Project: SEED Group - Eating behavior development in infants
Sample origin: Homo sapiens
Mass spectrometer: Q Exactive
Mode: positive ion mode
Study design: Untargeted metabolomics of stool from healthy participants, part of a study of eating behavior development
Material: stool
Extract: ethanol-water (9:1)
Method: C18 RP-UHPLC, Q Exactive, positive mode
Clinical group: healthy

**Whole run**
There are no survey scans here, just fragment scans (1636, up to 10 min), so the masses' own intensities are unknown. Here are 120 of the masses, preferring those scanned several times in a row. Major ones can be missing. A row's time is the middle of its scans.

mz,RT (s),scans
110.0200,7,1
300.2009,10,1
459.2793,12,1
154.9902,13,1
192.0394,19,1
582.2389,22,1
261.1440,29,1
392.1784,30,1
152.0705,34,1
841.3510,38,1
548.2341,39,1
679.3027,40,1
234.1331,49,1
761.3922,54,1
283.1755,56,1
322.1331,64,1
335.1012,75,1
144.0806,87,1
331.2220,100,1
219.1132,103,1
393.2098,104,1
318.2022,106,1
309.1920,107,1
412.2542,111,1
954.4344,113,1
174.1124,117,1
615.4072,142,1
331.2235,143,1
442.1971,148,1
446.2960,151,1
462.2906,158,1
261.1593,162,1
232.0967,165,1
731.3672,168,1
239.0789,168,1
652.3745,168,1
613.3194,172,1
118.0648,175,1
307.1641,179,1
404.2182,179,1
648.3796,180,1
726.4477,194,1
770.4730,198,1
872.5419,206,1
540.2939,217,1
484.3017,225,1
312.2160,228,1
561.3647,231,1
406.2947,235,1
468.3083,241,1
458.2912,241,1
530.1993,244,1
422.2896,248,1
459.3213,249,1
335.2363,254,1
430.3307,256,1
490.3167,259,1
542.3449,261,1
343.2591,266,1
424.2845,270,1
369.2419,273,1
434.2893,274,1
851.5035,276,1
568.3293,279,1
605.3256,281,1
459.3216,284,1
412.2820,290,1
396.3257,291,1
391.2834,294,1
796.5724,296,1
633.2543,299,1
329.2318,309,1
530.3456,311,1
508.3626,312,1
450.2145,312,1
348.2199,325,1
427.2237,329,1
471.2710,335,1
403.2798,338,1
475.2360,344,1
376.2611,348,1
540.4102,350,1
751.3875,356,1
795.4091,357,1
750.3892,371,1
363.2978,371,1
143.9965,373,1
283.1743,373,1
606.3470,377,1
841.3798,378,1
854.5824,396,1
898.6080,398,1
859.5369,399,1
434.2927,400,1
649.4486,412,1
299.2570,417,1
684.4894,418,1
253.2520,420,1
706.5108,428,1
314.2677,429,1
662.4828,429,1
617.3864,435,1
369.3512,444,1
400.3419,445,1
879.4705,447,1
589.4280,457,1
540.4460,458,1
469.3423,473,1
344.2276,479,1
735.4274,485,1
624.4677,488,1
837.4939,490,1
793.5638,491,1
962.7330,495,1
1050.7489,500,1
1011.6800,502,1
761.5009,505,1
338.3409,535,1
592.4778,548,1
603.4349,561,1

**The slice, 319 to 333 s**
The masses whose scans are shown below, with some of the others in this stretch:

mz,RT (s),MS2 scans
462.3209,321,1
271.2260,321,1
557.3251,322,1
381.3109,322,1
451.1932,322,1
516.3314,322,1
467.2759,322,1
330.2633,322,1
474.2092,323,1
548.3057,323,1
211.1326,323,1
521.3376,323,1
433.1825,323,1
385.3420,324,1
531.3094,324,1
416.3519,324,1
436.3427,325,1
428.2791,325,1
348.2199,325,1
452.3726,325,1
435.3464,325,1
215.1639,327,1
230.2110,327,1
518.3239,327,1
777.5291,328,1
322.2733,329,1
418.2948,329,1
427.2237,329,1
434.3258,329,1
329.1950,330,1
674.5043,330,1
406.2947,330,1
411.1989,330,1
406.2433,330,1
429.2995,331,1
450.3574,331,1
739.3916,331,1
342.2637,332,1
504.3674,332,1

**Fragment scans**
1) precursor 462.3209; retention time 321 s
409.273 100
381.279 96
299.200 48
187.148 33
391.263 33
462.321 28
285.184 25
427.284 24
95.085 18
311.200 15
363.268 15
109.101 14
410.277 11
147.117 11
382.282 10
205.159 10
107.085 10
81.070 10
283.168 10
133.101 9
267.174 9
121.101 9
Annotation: Likely formula C27H40O5 ([M+NH4]+, ion C27H44NO5+).
Assigned peaks: m/z 81.070 C6H9+ | m/z 95.085 C7H11+ | m/z 107.085 C8H11+ | m/z 109.101 C8H13+ | m/z 121.101 C9H13+ | m/z 147.117 C11H15+ | m/z 187.148 C14H19+ | m/z 205.159 C14H21O+ | m/z 285.184 C19H25O2+ (loss of C8H19NO3) | m/z 299.200 C20H27O2+ (loss of C7H17NO3) | m/z 363.268 C26H35O+ | m/z 381.279 C26H37O2+ | m/z 391.263 C27H35O2+ | m/z 409.273 C27H37O3+ (loss of 2 H2O + NH3) | m/z 427.284 C27H39O4+ (loss of H2O + NH3) | m/z 462.321 C27H44NO5+ precursor

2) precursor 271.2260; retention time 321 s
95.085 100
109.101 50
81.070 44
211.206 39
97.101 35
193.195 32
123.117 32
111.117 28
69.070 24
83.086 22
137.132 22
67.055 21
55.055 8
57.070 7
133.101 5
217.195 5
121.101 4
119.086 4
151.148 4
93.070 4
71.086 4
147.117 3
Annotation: Composition C16H31O3+; not identified further. Class: Fatty Acyls.
Assigned peaks: m/z 55.055 C4H7+ | m/z 57.070 C4H9+ | m/z 67.055 C5H7+ | m/z 69.070 C5H9+ | m/z 81.070 C6H9+ (loss of C10H22O3) | m/z 83.086 C6H11+ (loss of C10H20O3) | m/z 95.085 C7H11+ (loss of C9H20O3) | m/z 97.101 C7H13+ (loss of C9H18O3) | m/z 109.101 C8H13+ (loss of C8H18O3) | m/z 111.117 C8H15+ (loss of C8H16O3) | m/z 119.086 C9H11+ | m/z 121.101 C9H13+ | m/z 123.117 C9H15+ (loss of C7H16O3) | m/z 137.132 C10H17+ (loss of C6H14O3) | m/z 193.195 C14H25+ (loss of C2H6O3) | m/z 211.206 C14H27O+ (loss of C2H4O2) | m/z 217.195 C16H25+ (loss of 3 H2O)

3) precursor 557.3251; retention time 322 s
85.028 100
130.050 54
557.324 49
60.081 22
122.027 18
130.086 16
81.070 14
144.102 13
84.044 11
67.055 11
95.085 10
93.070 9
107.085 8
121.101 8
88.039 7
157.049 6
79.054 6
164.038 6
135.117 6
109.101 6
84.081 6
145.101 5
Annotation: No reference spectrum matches. Ranked ion formulas (unconfirmed): C28H49N2O7S+ 0.19. Small ions: 157.049 C7H9O4+, 145.101 C11H13+, 144.102 C7H14NO2+, 135.117 C10H15+, 130.086 C6H12NO2+, 130.050 C5H8NO3+, 121.101 C9H13+, 109.101 C8H13+, 107.085 C8H11+, 95.085 C7H11+, 93.070 C7H9+, 88.039 C3H6NO2+, 85.028 C4H5O2+, 84.081 C5H10N+, 84.044 C4H6NO+, 81.070 C6H9+, 79.054 C6H7+, 67.055 C5H7+, 60.081 C3H10N+.

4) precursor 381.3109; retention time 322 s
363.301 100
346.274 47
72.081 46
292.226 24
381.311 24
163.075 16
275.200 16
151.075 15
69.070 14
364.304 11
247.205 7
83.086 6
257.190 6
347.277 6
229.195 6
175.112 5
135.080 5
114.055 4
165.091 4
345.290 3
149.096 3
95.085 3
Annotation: Composition C22H41N2O3+; not identified further.
Assigned peaks: m/z 69.070 C5H9+ | m/z 72.081 C4H10N+ | m/z 83.086 C6H11+ | m/z 114.055 C5H8NO2+ | m/z 135.080 C9H11O+ | m/z 151.075 C9H11O2+ | m/z 163.075 C10H11O2+ | m/z 175.112 C12H15O+ | m/z 247.205 C17H27O+ (loss of C5H14N2O2) | m/z 292.226 C18H30NO2+ (loss of C4H11NO) | m/z 346.274 C22H36NO2+ (loss of H2O + NH3) | m/z 363.301 C22H39N2O2+ (loss of H2O) | m/z 381.311 C22H41N2O3+ precursor

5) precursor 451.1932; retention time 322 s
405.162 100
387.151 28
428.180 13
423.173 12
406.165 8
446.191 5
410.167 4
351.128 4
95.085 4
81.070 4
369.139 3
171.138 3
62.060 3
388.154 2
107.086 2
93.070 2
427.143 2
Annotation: Tentative composition C21H32NaO9+. Another ion of the same compound would help confirm this. Some main peaks are unassigned, so the spectrum may be mixed.

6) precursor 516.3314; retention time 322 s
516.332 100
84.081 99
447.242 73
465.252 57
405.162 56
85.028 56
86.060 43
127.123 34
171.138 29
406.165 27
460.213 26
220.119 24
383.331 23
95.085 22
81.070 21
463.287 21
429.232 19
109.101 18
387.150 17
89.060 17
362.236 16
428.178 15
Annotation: Tentative composition C30H46NO6+.
Assigned peaks: m/z 81.070 C6H9+ | m/z 84.081 C5H10N+ | m/z 85.028 C4H5O2+ | m/z 86.060 C4H8NO+ | m/z 95.085 C7H11+ | m/z 109.101 C8H13+ | m/z 171.138 C10H19O2+ | m/z 383.331 C27H43O+ (loss of C3H3NO5) | m/z 516.332 C30H46NO6+ precursor

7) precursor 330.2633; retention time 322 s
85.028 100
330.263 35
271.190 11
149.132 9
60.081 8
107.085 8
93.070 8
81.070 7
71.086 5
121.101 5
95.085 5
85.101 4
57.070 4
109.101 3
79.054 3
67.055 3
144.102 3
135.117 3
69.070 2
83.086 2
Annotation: Fragments are those of a acylcarnitine. Mass fits CAR 11:0, C18H35NO4, as [M+H]+.
Assigned peaks: m/z 60.081 C3H10N+ | m/z 71.086 C5H11+ | m/z 81.070 C6H9+ | m/z 85.028 C4H5O2+ | m/z 85.101 C6H13+ | m/z 93.070 C7H9+ | m/z 95.085 C7H11+ | m/z 107.085 C8H11+ | m/z 121.101 C9H13+ | m/z 149.132 C11H17+ | m/z 271.190 C15H27O4+ (loss of C3H9N) | m/z 330.263 C18H36NO4+ precursor

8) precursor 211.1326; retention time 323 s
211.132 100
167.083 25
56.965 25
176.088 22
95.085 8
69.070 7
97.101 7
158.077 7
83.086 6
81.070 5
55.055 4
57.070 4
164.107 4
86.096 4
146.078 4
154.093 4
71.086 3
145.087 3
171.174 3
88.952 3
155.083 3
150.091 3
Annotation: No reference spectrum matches. No formula scored well. Small ions: 164.107 C10H14NO+, 97.101 C7H13+, 95.085 C7H11+, 86.096 C5H12N+, 83.086 C6H11+, 81.070 C6H9+, 71.086 C5H11+, 69.070 C5H9+, 57.070 C4H9+, 55.055 C4H7+.

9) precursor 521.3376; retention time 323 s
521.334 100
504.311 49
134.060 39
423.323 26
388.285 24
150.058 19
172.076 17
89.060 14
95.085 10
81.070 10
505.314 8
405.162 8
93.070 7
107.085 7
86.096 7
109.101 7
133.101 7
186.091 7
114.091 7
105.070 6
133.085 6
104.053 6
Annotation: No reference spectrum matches. No formula scored well. Neutral losses: NH3 to 504.311. Small ions: 114.091 C6H12NO+, 109.101 C8H13+, 107.085 C8H11+, 105.070 C8H9+, 95.085 C7H11+, 93.070 C7H9+, 89.060 C4H9O2+, 86.096 C5H12N+, 81.070 C6H9+.

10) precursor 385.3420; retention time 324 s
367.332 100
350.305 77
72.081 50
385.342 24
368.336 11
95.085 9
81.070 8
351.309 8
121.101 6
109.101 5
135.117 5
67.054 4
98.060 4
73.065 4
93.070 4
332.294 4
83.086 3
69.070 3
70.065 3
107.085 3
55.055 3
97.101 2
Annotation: Likely formula C22H44N2O3 ([M+H]+, ion C22H45N2O3+).
Assigned peaks: m/z 67.054 C5H7+ | m/z 72.081 C4H10N+ | m/z 81.070 C6H9+ | m/z 95.085 C7H11+ | m/z 98.060 C5H8NO+ | m/z 109.101 C8H13+ | m/z 121.101 C9H13+ | m/z 135.117 C10H15+ | m/z 350.305 C22H40NO2+ (loss of H2O + NH3) | m/z 367.332 C22H43N2O2+ (loss of H2O) | m/z 385.342 C22H45N2O3+ precursor

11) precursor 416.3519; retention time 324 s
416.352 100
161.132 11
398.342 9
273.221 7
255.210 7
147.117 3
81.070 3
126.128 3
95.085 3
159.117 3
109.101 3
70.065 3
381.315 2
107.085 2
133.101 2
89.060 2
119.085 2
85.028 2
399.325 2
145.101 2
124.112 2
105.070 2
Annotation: Tentative: Tomatidine (C27H45NO2, [M+H]+), C1(O)CCC2(C)C(CCC3C2CCC2(C)C3CC3OC4(CCC(C)CN4)C(C)C32)C1, or a close isomer.
Assigned peaks: m/z 70.065 C4H8N+ | m/z 81.070 C6H9+ | m/z 95.085 C7H11+ | m/z 105.070 C8H9+ | m/z 107.085 C8H11+ | m/z 109.101 C8H13+ | m/z 119.085 C9H11+ | m/z 124.112 C8H14N+ | m/z 126.128 C8H16N+ | m/z 145.101 C11H13+ | m/z 147.117 C11H15+ | m/z 159.117 C12H15+ | m/z 161.132 C12H17+ | m/z 255.210 C19H27+ (loss of C8H19NO2) | m/z 273.221 C19H29O+ (loss of C8H17NO) | m/z 398.342 C27H44NO+ (loss of H2O) | m/z 416.352 C27H46NO2+ precursor

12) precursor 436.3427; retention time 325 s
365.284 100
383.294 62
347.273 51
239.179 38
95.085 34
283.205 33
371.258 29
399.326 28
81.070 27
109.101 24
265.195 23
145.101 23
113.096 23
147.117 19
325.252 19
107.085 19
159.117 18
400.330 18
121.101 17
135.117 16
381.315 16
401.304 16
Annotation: Likely formula C26H42O4 ([M+NH4]+, ion C26H46NO4+).
Assigned peaks: m/z 81.070 C6H9+ | m/z 95.085 C7H11+ | m/z 107.085 C8H11+ | m/z 109.101 C8H13+ | m/z 113.096 C7H13O+ | m/z 121.101 C9H13+ | m/z 135.117 C10H15+ | m/z 145.101 C11H13+ | m/z 147.117 C11H15+ | m/z 159.117 C12H15+ | m/z 239.179 C18H23+ | m/z 325.252 C23H33O+ | m/z 347.273 C26H35+ | m/z 365.284 C26H37O+ | m/z 383.294 C26H39O2+ (loss of 2 H2O + NH3) | m/z 401.304 C26H41O3+ (loss of H2O + NH3)
Ranked candidates for C26H42O4 [M+NH4]+: 0.21 C=C1C(=CC=C2CCCC3(C)C2CCC3C(O)CCCC(C)(C)O)CC(O)CC1O | 0.03 CCC(=O)CCC(C)C1CCC2C3C(=O)CC4CC(O)CCC4(C)C3CC(O)C12C (in silico) | 0.76 other

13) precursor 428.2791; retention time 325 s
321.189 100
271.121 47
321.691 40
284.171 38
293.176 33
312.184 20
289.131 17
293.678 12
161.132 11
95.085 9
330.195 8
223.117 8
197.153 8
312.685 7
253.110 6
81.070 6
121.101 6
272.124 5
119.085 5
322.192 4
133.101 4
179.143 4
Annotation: Tentative composition C26H38NO4+. This scan alone may not settle the call. Some main peaks are unassigned, so the spectrum may be mixed.

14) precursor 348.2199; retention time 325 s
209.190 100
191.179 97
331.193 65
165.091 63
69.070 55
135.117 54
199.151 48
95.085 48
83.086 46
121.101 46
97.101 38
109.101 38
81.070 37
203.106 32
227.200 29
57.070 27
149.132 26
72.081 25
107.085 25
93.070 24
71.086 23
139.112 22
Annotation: Likely formula C17H33NO4S ([M+H]+, ion C17H34NO4S+).
Assigned peaks: m/z 57.070 C4H9+ | m/z 69.070 C5H9+ | m/z 71.086 C5H11+ | m/z 72.081 C4H10N+ | m/z 81.070 C6H9+ | m/z 83.086 C6H11+ | m/z 93.070 C7H9+ | m/z 95.085 C7H11+ | m/z 97.101 C7H13+ | m/z 107.085 C8H11+ | m/z 109.101 C8H13+ | m/z 121.101 C9H13+ | m/z 135.117 C10H15+ | m/z 139.112 C9H15O+ | m/z 149.132 C11H17+ | m/z 165.091 C10H13O2+ | m/z 191.179 C14H23+ | m/z 199.151 C12H23S+ (loss of C5H11NO4) | m/z 209.190 C14H25O+ (loss of C3H9NO3S) | m/z 227.200 C14H27O2+ (loss of C3H7NO2S) | m/z 331.193 C17H31O4S+ (loss of NH3)
Ranked candidates for C17H33NO4S [M+H]+: 0.19 CCCCCCCCCCCC(CC(=O)O)SCC(N)C(=O)O (in silico) | 0.81 other

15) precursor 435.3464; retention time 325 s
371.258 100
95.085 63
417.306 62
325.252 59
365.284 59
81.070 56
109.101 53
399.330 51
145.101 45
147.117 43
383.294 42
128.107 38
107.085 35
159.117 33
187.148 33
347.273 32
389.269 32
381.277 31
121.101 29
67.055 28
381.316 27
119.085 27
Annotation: Tentative composition C27H47O4+.
Assigned peaks: m/z 67.055 C5H7+ | m/z 81.070 C6H9+ | m/z 95.085 C7H11+ | m/z 107.085 C8H11+ | m/z 109.101 C8H13+ | m/z 119.085 C9H11+ | m/z 121.101 C9H13+ | m/z 145.101 C11H13+ | m/z 147.117 C11H15+ | m/z 159.117 C12H15+ | m/z 187.148 C14H19+ | m/z 347.273 C26H35+ | m/z 365.284 C26H37O+ | m/z 381.316 C27H41O+ (loss of 3 H2O) | m/z 383.294 C26H39O2+

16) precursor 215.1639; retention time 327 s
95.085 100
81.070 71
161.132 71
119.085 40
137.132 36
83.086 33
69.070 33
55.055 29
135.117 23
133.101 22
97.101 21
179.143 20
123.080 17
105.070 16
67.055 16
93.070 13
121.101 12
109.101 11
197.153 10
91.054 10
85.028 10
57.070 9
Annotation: Likely formula C12H22O3 ([M+H]+, ion C12H23O3+).
Assigned peaks: m/z 55.055 C4H7+ (loss of C8H16O3) | m/z 57.070 C4H9+ (loss of C8H14O3) | m/z 67.055 C5H7+ (loss of C7H16O3) | m/z 69.070 C5H9+ (loss of C7H14O3) | m/z 81.070 C6H9+ (loss of C6H14O3) | m/z 83.086 C6H11+ (loss of C6H12O3) | m/z 85.028 C4H5O2+ (loss of C8H18O) | m/z 91.054 C7H7+ | m/z 93.070 C7H9+ | m/z 95.085 C7H11+ (loss of C5H12O3) | m/z 97.101 C7H13+ (loss of C5H10O3) | m/z 105.070 C8H9+ | m/z 109.101 C8H13+ (loss of C4H10O3) | m/z 119.085 C9H11+ | m/z 121.101 C9H13+ | m/z 135.117 C10H15+ | m/z 137.132 C10H17+ (loss of C2H6O3) | m/z 161.132 C12H17+ (loss of 3 H2O) | m/z 179.143 C12H19O+ (loss of 2 H2O) | m/z 197.153 C12H21O2+ (loss of H2O)

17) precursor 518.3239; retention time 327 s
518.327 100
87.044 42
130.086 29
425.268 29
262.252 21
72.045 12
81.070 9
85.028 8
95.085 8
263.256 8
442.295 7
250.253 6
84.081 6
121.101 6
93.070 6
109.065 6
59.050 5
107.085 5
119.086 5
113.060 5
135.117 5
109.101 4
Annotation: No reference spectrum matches. Ranked ion formulas (unconfirmed): C26H49NO7P+ 0.62. The first would be C26H48NO7P as [M+H]+. Under C26H49NO7P+: fragment formulas: 262.252 C18H32N+, 250.253 C17H32N+, 135.117 C10H15+, 130.086 C6H12NO2+, 121.101 C9H13+, 119.086 C9H11+, 113.060 C6H9O2+, 109.101 C8H13+, 109.065 C7H9O+, 107.085 C8H11+, 95.085 C7H11+, 93.070 C7H9+, 87.044 C4H7O2+, 85.028 C4H5O2+, 84.081 C5H10N+, 81.070 C6H9+, 72.045 C3H6NO+, 59.050 C3H7O+.

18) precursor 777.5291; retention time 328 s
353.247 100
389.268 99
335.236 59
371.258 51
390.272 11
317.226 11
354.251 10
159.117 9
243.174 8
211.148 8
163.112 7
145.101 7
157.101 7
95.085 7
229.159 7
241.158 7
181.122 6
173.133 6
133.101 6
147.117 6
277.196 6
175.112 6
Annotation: Tentative composition C48H73O8+.
Assigned peaks: m/z 95.085 C7H11+ | m/z 145.101 C11H13+ | m/z 147.117 C11H15+ | m/z 157.101 C12H13+ | m/z 159.117 C12H15+ | m/z 163.112 C11H15O+ | m/z 173.133 C13H17+ | m/z 175.112 C12H15O+ | m/z 181.122 C11H17O2+ | m/z 211.148 C16H19+ | m/z 229.159 C16H21O+ | m/z 241.158 C17H21O+ | m/z 243.174 C17H23O+ | m/z 277.196 C21H25+ | m/z 317.226 C24H29+ | m/z 335.236 C24H31O+ | m/z 353.247 C24H33O2+ | m/z 371.258 C24H35O3+ | m/z 389.268 C24H37O4+

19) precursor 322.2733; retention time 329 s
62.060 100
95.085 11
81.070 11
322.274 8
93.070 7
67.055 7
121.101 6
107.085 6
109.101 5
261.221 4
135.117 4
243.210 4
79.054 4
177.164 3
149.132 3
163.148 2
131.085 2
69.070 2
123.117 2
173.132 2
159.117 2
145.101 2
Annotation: A weak lead: NAE 18:3, C20H35NO2, [M+H]+.
Assigned peaks: m/z 62.060 C2H8NO+ | m/z 67.055 C5H7+ | m/z 81.070 C6H9+ | m/z 93.070 C7H9+ | m/z 95.085 C7H11+ | m/z 107.085 C8H11+ | m/z 109.101 C8H13+ | m/z 121.101 C9H13+ | m/z 135.117 C10H15+ (loss of C10H21NO2) | m/z 243.210 C18H27+ | m/z 261.221 C18H29O+ (loss of C2H7NO) | m/z 322.274 C20H36NO2+ precursor

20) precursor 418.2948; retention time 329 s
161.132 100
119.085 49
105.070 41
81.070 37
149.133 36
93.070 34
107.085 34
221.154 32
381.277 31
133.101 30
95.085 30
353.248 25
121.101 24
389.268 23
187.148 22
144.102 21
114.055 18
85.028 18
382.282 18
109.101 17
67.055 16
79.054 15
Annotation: Tentative composition C25H40NO4+.
Assigned peaks: m/z 67.055 C5H7+ | m/z 79.054 C6H7+ | m/z 81.070 C6H9+ | m/z 85.028 C4H5O2+ | m/z 93.070 C7H9+ | m/z 95.085 C7H11+ | m/z 105.070 C8H9+ | m/z 107.085 C8H11+ | m/z 109.101 C8H13+ | m/z 114.055 C5H8NO2+ | m/z 119.085 C9H11+ | m/z 121.101 C9H13+ | m/z 144.102 C7H14NO2+ | m/z 149.133 C11H17+ | m/z 161.132 C12H17+ | m/z 187.148 C14H19+ | m/z 221.154 C14H21O2+ (loss of C11H19NO2) | m/z 353.248 C24H33O2+ | m/z 389.268 C24H37O4+ (loss of CH3N)

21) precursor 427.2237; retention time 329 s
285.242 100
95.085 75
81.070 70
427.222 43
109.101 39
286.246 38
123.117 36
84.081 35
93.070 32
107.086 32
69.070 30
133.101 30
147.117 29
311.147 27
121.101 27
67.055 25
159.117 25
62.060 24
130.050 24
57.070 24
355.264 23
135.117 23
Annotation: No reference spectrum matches. No formula scored well. Small ions: 159.117 C12H15+, 147.117 C11H15+, 135.117 C10H15+, 130.050 C5H8NO3+, 123.117 C9H15+, 121.101 C9H13+, 109.101 C8H13+, 107.086 C8H11+, 95.085 C7H11+, 93.070 C7H9+, 84.081 C5H10N+, 81.070 C6H9+, 69.070 C5H9+, 67.055 C5H7+, 62.060 C2H8NO+, 57.070 C4H9+.

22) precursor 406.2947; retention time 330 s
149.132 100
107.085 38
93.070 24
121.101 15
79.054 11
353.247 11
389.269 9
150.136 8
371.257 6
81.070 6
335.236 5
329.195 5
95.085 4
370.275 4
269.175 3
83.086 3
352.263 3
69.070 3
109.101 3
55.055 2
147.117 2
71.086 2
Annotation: Composition C24H40NO4+; not identified further.
Assigned peaks: m/z 79.054 C6H7+ | m/z 81.070 C6H9+ | m/z 93.070 C7H9+ | m/z 95.085 C7H11+ | m/z 107.085 C8H11+ | m/z 121.101 C9H13+ | m/z 149.132 C11H17+ | m/z 335.236 C24H31O+ | m/z 353.247 C24H33O2+ (loss of 2 H2O + NH3) | m/z 371.257 C24H35O3+ (loss of H2O + NH3) | m/z 389.269 C24H37O4+ (loss of NH3)

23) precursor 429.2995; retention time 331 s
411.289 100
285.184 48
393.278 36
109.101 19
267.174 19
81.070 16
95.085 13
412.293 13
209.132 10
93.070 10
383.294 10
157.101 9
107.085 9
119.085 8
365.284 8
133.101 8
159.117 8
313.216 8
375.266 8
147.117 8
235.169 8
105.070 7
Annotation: Composition C27H41O4+; not identified further.
Assigned peaks: m/z 81.070 C6H9+ | m/z 93.070 C7H9+ | m/z 95.085 C7H11+ | m/z 105.070 C8H9+ | m/z 107.085 C8H11+ | m/z 109.101 C8H13+ | m/z 119.085 C9H11+ | m/z 147.117 C11H15+ | m/z 157.101 C12H13+ | m/z 159.117 C12H15+ | m/z 209.132 C16H17+ | m/z 235.169 C15H23O2+ (loss of C12H18O2) | m/z 267.174 C19H23O+ (loss of C8H18O3) | m/z 285.184 C19H25O2+ (loss of C8H16O2) | m/z 313.216 C21H29O2+ (loss of C6H12O2) | m/z 365.284 C26H37O+ (loss of CH2O2 + H2O) | m/z 375.266 C27H35O+ (loss of 3 H2O) | m/z 383.294 C26H39O2+ (loss of CH2O2) | m/z 393.278 C27H37O2+ (loss of 2 H2O) | m/z 411.289 C27H39O3+ (loss of H2O)

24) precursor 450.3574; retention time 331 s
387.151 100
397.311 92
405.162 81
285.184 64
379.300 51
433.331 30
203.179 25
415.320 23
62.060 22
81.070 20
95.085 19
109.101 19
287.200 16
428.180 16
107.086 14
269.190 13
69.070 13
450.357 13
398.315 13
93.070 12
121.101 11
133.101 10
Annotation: Composition C27H48NO4+; not identified further.
Assigned peaks: m/z 69.070 C5H9+ | m/z 81.070 C6H9+ | m/z 93.070 C7H9+ | m/z 95.085 C7H11+ | m/z 107.086 C8H11+ | m/z 109.101 C8H13+ | m/z 121.101 C9H13+ | m/z 203.179 C15H23+ | m/z 379.300 C27H39O+ | m/z 397.311 C27H41O2+ (loss of 2 H2O + NH3) | m/z 415.320 C27H43O3+ (loss of H2O + NH3) | m/z 433.331 C27H45O4+ (loss of NH3) | m/z 450.357 C27H48NO4+ precursor

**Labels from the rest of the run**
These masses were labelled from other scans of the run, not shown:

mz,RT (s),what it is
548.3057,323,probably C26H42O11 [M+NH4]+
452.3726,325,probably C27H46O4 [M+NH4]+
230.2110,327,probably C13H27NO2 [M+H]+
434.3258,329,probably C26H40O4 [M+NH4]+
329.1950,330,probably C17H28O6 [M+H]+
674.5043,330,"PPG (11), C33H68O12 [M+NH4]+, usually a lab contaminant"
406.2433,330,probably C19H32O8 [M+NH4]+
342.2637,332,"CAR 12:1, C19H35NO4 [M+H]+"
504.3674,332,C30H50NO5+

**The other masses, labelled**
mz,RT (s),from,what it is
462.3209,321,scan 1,probably C27H40O5 [M+NH4]+
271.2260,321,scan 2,C16H31O3+
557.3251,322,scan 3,not assigned
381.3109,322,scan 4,C22H41N2O3+
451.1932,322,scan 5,tentatively C21H32NaO9+ (the spectrum may be mixed)
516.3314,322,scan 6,tentatively C30H46NO6+
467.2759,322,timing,probably [2M+K]+ of the molecule that gives 215.1639 (C12H22O3)
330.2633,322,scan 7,"CAR 11:0, C18H35NO4 [M+H]+"
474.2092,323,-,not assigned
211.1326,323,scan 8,not assigned
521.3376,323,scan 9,not assigned
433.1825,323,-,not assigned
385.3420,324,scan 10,probably C22H44N2O3 [M+H]+
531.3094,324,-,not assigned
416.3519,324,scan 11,"tentatively Tomatidine or an isomer, C27H45NO2 [M+H]+"
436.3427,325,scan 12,probably C26H42O4 [M+NH4]+
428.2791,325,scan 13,tentatively C26H38NO4+ (the spectrum may be mixed)
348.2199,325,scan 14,probably C17H33NO4S [M+H]+
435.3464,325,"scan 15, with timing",probably [M+H]+ of the molecule that gives 452.3726 (C27H46O4)
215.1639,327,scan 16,probably C12H22O3 [M+H]+
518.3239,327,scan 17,not assigned
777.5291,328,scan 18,tentatively C48H73O8+
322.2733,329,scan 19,"tentatively NAE 18:3, C20H35NO2 [M+H]+"
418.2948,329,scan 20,tentatively C25H40NO4+
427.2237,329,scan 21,not assigned
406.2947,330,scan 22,C24H40NO4+
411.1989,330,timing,probably [M+Na]+ of the molecule that gives 406.2433 (C19H32O8)
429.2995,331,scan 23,C27H41O4+
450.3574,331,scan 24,C27H48NO4+
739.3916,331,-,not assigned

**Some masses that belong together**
- At 325 s, 2 masses probably come from one molecule, C27H46O4: 452.3726 [M+NH4]+ and 435.3464 [M+H]+.
- At 327 s, 2 masses probably come from one molecule, C12H22O3: 215.1639 [M+H]+ and 467.2759 [2M+K]+.
- At 330 s, 2 masses probably come from one molecule, C19H32O8: 406.2433 [M+NH4]+ and 411.1989 [M+Na]+.